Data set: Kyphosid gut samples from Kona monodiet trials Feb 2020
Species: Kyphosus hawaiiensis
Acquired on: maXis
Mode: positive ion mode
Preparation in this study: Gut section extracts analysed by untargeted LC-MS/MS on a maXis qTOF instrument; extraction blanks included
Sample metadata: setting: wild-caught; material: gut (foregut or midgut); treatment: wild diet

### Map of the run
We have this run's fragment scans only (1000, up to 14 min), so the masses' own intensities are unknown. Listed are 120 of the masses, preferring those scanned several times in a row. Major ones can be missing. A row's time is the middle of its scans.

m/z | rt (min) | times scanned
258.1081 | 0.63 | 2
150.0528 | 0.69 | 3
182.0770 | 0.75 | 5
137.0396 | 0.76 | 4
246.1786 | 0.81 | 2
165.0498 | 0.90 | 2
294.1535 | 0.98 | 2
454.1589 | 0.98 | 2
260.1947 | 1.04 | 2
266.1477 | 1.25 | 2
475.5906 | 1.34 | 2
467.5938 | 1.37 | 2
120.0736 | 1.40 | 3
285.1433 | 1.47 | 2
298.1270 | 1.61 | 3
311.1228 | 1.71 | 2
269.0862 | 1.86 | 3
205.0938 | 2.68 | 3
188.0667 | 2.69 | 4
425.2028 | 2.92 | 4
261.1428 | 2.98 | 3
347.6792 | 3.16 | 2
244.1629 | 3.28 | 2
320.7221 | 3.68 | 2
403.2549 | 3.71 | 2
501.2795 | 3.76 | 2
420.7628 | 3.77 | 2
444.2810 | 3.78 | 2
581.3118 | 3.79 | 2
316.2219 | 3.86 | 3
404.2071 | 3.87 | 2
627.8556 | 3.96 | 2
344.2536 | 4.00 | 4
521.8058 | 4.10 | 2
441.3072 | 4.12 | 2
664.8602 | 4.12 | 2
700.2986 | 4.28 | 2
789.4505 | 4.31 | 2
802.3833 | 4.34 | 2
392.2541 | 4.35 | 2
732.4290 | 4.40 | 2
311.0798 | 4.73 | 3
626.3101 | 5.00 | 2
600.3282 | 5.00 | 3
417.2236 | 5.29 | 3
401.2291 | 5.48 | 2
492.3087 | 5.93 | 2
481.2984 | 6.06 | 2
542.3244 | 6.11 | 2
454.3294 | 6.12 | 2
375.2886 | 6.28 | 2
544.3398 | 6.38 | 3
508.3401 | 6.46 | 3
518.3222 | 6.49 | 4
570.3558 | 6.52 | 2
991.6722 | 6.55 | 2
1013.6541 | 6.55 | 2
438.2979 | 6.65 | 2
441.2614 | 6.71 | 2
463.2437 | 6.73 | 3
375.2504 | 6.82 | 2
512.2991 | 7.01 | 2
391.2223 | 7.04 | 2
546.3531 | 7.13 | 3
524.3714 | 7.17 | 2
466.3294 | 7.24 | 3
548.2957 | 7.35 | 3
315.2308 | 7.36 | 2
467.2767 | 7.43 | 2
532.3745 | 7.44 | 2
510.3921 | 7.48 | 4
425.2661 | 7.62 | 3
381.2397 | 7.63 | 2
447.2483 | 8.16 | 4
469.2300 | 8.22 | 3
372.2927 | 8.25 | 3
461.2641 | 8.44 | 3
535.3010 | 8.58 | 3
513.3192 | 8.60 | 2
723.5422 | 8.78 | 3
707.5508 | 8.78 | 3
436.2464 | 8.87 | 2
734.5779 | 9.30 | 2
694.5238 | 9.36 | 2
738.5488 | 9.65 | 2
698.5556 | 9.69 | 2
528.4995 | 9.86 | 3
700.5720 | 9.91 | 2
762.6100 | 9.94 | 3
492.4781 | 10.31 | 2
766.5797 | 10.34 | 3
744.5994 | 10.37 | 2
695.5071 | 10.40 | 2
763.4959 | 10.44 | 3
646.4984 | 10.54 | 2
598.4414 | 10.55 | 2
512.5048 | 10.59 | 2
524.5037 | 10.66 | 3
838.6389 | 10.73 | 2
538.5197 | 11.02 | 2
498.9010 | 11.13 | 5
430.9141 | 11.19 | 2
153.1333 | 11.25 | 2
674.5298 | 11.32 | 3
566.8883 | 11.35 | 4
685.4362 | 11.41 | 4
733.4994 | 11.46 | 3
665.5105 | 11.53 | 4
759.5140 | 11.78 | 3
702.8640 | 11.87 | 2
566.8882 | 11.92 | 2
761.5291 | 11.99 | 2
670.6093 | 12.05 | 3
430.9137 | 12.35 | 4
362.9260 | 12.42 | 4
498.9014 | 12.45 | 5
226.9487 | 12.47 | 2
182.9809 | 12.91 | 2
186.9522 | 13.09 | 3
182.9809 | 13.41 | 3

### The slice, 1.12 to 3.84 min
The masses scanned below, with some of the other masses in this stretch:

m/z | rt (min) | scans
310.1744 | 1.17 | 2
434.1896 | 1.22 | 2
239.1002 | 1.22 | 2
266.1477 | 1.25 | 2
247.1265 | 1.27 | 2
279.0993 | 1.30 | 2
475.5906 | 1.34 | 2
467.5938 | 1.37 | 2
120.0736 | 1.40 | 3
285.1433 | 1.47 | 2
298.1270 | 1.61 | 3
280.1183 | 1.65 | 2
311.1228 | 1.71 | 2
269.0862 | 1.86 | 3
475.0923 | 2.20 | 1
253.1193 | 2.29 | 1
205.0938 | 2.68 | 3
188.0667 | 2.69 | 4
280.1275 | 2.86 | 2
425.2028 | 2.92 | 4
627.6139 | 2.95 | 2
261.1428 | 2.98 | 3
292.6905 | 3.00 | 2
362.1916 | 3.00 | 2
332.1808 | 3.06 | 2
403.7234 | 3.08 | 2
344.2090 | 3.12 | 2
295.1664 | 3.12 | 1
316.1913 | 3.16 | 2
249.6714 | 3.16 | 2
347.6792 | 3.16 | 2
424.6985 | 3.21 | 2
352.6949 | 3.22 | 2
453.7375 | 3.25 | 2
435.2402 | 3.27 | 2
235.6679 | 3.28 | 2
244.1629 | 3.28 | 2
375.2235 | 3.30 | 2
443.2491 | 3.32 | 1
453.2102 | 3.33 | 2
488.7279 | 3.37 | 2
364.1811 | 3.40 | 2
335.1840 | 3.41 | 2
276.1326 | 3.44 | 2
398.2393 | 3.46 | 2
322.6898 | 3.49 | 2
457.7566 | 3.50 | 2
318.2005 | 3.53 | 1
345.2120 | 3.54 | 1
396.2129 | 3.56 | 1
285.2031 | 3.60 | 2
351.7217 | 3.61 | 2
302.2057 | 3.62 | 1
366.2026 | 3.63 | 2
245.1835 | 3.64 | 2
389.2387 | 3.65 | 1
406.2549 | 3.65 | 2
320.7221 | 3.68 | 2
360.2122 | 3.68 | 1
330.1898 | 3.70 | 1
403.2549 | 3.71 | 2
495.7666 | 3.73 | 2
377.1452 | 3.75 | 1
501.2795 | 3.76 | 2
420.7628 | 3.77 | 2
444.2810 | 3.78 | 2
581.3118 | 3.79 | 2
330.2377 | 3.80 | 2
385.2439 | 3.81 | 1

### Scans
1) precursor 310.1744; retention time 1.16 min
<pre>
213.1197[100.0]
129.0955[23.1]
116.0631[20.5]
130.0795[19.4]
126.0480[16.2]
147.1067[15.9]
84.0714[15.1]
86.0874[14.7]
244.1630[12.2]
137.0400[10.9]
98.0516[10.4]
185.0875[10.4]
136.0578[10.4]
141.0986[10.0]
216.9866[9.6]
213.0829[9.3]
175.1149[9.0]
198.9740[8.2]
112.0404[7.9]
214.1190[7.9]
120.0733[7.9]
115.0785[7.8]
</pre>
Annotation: Best ion formula, uncertain: C15H24N3O4+. A better scan would help confirm this. Some main peaks are unassigned, so the spectrum may be mixed.

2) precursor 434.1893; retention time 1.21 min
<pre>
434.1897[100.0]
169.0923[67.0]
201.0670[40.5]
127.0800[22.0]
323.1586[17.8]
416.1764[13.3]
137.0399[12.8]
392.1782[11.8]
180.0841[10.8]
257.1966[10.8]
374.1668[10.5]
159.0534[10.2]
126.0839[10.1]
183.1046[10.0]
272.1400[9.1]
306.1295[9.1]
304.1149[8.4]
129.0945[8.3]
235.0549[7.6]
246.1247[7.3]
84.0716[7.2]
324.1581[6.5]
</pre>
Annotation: Neutral losses: C2H2O to 392.1782, C2H4O2 to 374.1668.

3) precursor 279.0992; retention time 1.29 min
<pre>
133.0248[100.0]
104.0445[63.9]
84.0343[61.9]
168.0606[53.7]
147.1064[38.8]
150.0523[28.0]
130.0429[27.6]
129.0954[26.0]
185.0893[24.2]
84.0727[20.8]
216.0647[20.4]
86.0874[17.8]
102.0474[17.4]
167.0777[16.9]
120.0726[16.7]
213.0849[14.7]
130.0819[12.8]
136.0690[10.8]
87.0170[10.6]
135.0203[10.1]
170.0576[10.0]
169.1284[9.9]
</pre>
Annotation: Best ion formula, uncertain: C10H19N2O5S+. A better scan would help confirm this.

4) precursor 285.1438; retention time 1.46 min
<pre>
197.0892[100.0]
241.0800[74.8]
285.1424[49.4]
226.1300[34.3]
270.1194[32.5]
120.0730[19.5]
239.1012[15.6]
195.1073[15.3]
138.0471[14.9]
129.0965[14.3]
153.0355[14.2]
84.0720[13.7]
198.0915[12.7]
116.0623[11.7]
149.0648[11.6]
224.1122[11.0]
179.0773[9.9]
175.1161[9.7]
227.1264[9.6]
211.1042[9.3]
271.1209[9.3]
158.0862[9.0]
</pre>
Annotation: Ion formula C13H21N2O5+; adduct and structure open. A better scan would help confirm this.

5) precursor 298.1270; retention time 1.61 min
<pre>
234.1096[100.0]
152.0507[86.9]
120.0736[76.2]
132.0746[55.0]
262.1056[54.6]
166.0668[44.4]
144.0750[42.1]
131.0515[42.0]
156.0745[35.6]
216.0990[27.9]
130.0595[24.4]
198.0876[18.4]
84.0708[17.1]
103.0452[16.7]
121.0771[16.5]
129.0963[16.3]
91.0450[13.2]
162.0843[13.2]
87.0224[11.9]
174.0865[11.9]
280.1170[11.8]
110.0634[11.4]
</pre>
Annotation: Neutral losses: H2O to 280.1170, 2 H2O to 262.1056. Low-mass fragments fit 174.0865 C6H12N3O3+.

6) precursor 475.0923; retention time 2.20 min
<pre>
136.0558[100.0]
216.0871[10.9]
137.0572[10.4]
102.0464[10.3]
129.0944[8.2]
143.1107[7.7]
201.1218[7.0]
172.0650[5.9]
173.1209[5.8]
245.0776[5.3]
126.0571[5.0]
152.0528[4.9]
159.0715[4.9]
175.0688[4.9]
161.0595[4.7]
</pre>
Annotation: Candidate ion formulas, none certain: C23H18F3N2O4S+, score 0.46.

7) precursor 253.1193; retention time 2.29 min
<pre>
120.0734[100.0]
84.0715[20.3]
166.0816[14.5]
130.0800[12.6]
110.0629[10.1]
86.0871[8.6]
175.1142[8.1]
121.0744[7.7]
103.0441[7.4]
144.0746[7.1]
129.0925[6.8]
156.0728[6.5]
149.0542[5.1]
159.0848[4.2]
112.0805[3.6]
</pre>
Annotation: Ion formula C12H17N2O4+; adduct and structure open. A better scan would help confirm this. Some main peaks are unassigned, so the spectrum may be mixed.

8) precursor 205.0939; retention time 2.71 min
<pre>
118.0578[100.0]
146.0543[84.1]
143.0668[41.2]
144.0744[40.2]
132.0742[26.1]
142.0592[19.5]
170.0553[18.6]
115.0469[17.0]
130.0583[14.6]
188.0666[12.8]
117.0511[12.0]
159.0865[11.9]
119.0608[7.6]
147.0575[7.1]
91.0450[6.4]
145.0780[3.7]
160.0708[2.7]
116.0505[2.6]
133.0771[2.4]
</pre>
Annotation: Neutral losses: NH3 to 188.0666.

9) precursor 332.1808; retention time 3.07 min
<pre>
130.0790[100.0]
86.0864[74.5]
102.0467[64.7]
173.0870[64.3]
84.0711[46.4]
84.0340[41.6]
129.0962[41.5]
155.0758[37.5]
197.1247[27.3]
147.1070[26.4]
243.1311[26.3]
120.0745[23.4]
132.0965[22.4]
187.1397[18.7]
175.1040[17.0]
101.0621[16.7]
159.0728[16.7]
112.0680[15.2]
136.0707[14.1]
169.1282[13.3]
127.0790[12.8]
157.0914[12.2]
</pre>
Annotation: Best ion formula, uncertain: C14H26N3O6+. A better scan would help confirm this. Some main peaks are unassigned, so the spectrum may be mixed.

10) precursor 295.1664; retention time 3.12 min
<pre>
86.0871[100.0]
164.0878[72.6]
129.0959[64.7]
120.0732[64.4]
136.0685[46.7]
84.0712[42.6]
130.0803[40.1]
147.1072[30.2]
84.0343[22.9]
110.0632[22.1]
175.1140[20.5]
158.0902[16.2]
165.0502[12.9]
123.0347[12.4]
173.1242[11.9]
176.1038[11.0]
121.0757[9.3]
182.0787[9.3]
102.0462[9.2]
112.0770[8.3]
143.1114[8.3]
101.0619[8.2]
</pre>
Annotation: Best ion formula, uncertain: C15H23N2O4+. A better scan would help confirm this. Some main peaks are unassigned, so the spectrum may be mixed.

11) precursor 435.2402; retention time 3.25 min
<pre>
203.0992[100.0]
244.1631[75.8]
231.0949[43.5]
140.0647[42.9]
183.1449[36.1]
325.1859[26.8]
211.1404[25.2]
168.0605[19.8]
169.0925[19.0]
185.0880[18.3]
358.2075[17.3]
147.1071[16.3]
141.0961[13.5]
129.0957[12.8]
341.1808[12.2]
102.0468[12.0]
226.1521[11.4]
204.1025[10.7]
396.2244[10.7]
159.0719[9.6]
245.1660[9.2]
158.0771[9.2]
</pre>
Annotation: Reads as magnesium adduct ion (MgC15H38N3O8Na+). Confidence 0.59.

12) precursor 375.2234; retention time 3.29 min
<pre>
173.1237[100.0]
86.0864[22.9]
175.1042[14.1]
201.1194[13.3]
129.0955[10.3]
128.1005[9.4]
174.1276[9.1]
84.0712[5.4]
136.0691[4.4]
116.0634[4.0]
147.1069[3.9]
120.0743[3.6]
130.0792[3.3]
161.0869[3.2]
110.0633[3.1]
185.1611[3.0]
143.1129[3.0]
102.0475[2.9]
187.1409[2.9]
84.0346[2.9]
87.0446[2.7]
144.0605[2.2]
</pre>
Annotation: Ion formula C16H31N4O6+; adduct and structure open. A better scan would help confirm this.

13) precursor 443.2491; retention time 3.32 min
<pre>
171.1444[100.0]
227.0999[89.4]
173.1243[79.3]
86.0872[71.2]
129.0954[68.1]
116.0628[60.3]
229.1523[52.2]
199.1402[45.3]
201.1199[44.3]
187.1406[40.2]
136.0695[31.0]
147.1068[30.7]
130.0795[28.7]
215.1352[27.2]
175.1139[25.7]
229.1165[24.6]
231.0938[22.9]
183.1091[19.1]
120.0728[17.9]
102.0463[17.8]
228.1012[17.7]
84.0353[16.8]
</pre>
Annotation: Best ion formula, uncertain: C20H35N4O7+. A better scan would help confirm this. Some main peaks are unassigned, so the spectrum may be mixed.

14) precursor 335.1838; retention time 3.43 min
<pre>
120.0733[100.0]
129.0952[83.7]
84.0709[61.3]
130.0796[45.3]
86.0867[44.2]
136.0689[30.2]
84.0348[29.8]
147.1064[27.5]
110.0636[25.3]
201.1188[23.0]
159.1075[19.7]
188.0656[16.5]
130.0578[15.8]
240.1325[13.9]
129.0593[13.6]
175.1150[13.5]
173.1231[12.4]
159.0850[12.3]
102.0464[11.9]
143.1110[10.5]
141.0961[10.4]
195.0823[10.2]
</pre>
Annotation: Not annotated.

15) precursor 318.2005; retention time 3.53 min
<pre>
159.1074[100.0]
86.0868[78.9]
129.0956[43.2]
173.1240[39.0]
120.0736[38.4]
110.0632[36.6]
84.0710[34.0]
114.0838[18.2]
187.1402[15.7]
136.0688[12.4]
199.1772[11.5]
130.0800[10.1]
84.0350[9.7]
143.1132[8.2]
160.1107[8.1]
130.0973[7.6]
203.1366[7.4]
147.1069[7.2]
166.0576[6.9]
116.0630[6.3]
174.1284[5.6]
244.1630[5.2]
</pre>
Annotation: Best ion formula, uncertain: C14H28N3O5+. A better scan would help confirm this. Some main peaks are unassigned, so the spectrum may be mixed.

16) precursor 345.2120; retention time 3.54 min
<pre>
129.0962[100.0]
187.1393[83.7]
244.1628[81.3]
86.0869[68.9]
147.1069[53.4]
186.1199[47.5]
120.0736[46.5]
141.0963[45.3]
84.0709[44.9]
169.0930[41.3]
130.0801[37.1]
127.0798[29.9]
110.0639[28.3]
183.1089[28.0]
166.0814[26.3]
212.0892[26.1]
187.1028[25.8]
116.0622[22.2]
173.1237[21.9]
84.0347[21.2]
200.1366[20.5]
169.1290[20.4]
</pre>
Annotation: Best ion formula, uncertain: C15H29N4O5+. A better scan would help confirm this. Some main peaks are unassigned, so the spectrum may be mixed.

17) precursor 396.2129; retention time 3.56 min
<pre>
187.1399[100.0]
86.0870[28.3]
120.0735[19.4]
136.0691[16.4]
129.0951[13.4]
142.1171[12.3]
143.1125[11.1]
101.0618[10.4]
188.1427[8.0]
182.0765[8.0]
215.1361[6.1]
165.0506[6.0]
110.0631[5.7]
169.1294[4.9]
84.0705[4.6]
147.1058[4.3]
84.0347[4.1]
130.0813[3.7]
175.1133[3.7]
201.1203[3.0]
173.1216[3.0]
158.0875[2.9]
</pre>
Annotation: Best ion formula, uncertain: C19H30N3O6+. Some main peaks are unassigned, so the spectrum may be mixed.

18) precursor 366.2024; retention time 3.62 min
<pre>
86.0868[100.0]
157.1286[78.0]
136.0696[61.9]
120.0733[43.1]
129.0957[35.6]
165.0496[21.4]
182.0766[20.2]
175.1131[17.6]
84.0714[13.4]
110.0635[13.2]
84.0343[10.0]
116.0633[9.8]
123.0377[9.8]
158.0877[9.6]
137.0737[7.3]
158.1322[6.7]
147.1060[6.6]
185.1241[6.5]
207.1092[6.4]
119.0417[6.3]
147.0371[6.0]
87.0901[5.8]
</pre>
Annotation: Ion formula C18H28N3O5+; adduct and structure open. A better scan would help confirm this. Some main peaks are unassigned, so the spectrum may be mixed.

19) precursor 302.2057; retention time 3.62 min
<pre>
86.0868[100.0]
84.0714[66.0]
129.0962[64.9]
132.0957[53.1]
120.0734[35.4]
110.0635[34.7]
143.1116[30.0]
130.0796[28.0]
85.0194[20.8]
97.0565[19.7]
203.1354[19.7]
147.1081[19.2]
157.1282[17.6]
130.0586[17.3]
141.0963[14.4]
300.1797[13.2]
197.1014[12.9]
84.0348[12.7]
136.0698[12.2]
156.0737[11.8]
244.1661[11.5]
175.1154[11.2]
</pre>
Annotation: Best ion formula, uncertain: C14H28N3O4+. A better scan would help confirm this. Some main peaks are unassigned, so the spectrum may be mixed.

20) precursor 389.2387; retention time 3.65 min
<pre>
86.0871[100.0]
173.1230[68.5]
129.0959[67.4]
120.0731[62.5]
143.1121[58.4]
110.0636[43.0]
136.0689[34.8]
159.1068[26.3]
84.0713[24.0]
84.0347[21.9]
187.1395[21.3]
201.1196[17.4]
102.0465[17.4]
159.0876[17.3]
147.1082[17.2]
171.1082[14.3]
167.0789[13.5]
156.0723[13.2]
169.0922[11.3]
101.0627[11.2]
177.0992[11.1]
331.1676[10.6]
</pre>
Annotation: Best ion formula, uncertain: C17H33N4O6+. A better scan would help confirm this. Some main peaks are unassigned, so the spectrum may be mixed.

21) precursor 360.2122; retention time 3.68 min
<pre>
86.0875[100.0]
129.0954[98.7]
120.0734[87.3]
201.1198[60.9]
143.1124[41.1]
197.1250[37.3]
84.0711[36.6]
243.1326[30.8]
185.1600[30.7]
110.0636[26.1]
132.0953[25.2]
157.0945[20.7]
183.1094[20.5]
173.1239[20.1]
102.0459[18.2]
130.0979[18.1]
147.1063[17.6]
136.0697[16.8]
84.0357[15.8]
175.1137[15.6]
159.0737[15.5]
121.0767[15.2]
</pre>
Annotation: Best ion formula, uncertain: C16H30N3O6+. A better scan would help confirm this. Some main peaks are unassigned, so the spectrum may be mixed.

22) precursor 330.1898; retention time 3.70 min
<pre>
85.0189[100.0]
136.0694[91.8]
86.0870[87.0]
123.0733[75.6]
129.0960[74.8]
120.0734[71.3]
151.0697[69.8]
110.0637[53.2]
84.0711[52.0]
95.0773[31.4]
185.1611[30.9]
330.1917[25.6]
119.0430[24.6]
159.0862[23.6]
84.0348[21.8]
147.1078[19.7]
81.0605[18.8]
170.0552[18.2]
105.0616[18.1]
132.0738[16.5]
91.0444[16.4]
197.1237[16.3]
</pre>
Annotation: Best ion formula, uncertain: C16H28NO6+. A better scan would help confirm this. Some main peaks are unassigned, so the spectrum may be mixed.

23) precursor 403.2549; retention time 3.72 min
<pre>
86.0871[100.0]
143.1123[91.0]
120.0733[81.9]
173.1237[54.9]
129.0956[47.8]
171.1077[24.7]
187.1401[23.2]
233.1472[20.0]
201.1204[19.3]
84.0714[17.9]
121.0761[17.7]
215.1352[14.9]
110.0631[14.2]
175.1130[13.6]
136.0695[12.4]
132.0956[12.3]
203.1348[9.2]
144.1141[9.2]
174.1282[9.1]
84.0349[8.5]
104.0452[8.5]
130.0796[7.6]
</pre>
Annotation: Best ion formula, uncertain: C18H35N4O6+. A better scan would help confirm this. Some main peaks are unassigned, so the spectrum may be mixed.

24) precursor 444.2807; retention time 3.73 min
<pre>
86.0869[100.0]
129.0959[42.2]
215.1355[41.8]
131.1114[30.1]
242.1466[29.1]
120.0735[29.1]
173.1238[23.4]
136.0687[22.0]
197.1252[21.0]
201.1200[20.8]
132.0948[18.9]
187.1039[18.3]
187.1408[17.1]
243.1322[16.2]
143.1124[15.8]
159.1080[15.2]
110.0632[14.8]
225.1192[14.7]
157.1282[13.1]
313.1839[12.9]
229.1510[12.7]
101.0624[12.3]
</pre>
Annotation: Best ion formula, uncertain: C20H38N5O6+. A better scan would help confirm this. Some main peaks are unassigned, so the spectrum may be mixed.

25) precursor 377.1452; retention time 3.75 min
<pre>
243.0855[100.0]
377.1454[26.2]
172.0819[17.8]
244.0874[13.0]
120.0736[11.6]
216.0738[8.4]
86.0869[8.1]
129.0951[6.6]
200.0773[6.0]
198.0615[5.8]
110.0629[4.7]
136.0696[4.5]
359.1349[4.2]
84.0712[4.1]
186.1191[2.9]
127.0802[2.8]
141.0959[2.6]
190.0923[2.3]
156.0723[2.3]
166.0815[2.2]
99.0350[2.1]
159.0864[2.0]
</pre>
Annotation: [M+H]+ of C17H20N4O6, probably Riboflavin, Cc1cc2nc3c(=O)[nH]c(=O)nc-3n(CC(O)C(O)C(O)CO)c2cc1C. Confidence 0.80. Likely class: Pteridines and derivatives. A better scan would help confirm this.
Peak formulas, by exact mass: m/z 243.0855 C11H15O6+; m/z 359.1349 C17H19N4O5+; m/z 377.1454 C17H21N4O6+ precursor
Structure candidates for C17H20N4O6 [M+H]+, most likely first: 80% Riboflavin, Cc1cc2nc3c(=O)[nH]c(=O)nc-3n(CC(O)C(O)C(O)CO)c2cc1C; 20% other

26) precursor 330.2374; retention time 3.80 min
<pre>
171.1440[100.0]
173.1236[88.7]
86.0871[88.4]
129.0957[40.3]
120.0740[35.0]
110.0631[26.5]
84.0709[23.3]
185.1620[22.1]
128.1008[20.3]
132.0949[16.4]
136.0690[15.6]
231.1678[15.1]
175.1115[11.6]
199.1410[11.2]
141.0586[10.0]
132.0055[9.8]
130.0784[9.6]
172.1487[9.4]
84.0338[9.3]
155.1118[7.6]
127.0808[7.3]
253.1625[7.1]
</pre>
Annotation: Best ion formula, uncertain: C16H32N3O4+. A better scan would help confirm this. Some main peaks are unassigned, so the spectrum may be mixed.

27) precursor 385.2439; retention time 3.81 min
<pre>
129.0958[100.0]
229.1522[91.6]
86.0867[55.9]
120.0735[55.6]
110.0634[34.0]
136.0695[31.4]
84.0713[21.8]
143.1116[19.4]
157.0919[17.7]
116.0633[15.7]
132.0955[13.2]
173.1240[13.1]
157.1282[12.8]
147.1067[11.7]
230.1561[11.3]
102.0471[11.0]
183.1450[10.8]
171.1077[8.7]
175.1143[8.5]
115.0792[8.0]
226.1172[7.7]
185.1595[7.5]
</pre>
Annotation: Best ion formula, uncertain: C18H33N4O5+. A better scan would help confirm this. Some main peaks are unassigned, so the spectrum may be mixed.

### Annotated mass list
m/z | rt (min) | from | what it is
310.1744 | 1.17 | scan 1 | tentatively C15H24N3O4+ (the spectrum may be mixed)
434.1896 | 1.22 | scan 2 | unlabelled
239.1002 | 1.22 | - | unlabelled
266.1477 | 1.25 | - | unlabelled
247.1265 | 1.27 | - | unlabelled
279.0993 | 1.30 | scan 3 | tentatively C10H19N2O5S+
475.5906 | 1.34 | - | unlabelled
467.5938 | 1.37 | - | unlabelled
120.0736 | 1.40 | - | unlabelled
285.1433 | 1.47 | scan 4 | probably C13H21N2O5+
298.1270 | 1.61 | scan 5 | unlabelled
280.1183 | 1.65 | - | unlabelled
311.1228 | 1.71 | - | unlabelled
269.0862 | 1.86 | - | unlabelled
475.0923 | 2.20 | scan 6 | unlabelled
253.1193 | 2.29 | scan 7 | probably C12H17N2O4+ (the spectrum may be mixed)
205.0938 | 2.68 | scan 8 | unlabelled
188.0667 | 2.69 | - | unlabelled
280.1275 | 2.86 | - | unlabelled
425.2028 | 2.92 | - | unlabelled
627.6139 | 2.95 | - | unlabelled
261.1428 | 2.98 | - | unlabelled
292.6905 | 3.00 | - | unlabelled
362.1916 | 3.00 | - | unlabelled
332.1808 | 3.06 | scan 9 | tentatively C14H26N3O6+ (the spectrum may be mixed)
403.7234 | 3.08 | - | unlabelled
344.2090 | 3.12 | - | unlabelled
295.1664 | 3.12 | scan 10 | tentatively C15H23N2O4+ (the spectrum may be mixed)
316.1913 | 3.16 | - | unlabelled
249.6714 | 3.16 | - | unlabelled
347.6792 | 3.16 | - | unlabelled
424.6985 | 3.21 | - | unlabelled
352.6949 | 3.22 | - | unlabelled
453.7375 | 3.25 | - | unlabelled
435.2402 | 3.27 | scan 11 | probably a magnesium adduct ion
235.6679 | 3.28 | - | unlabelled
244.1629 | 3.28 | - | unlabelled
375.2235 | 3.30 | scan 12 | probably C16H31N4O6+
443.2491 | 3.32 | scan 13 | tentatively C20H35N4O7+ (the spectrum may be mixed)
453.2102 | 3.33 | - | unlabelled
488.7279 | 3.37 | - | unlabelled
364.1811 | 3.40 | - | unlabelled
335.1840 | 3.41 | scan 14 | unlabelled
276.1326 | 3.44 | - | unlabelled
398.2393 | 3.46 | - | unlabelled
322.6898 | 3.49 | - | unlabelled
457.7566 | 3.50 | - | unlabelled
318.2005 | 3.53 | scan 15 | tentatively C14H28N3O5+ (the spectrum may be mixed)
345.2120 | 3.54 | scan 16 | tentatively C15H29N4O5+ (the spectrum may be mixed)
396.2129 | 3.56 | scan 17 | tentatively C19H30N3O6+ (the spectrum may be mixed)
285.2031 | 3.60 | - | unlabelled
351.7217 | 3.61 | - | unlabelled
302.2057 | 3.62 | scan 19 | tentatively C14H28N3O4+ (the spectrum may be mixed)
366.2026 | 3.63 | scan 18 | probably C18H28N3O5+ (the spectrum may be mixed)
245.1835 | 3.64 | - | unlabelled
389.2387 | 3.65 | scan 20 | tentatively C17H33N4O6+ (the spectrum may be mixed)
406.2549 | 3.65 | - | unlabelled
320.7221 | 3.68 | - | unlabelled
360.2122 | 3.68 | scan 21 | tentatively C16H30N3O6+ (the spectrum may be mixed)
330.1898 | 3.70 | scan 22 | tentatively C16H28NO6+ (the spectrum may be mixed)
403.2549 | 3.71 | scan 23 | tentatively C18H35N4O6+ (the spectrum may be mixed)
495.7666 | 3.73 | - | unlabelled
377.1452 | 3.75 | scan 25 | likely Riboflavin, C17H20N4O6 [M+H]+
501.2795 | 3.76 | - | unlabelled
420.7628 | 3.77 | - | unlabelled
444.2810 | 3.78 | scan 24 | tentatively C20H38N5O6+ (the spectrum may be mixed)
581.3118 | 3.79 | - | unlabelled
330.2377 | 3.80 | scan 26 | tentatively C16H32N3O4+ (the spectrum may be mixed)
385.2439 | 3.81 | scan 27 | tentatively C18H33N4O5+ (the spectrum may be mixed)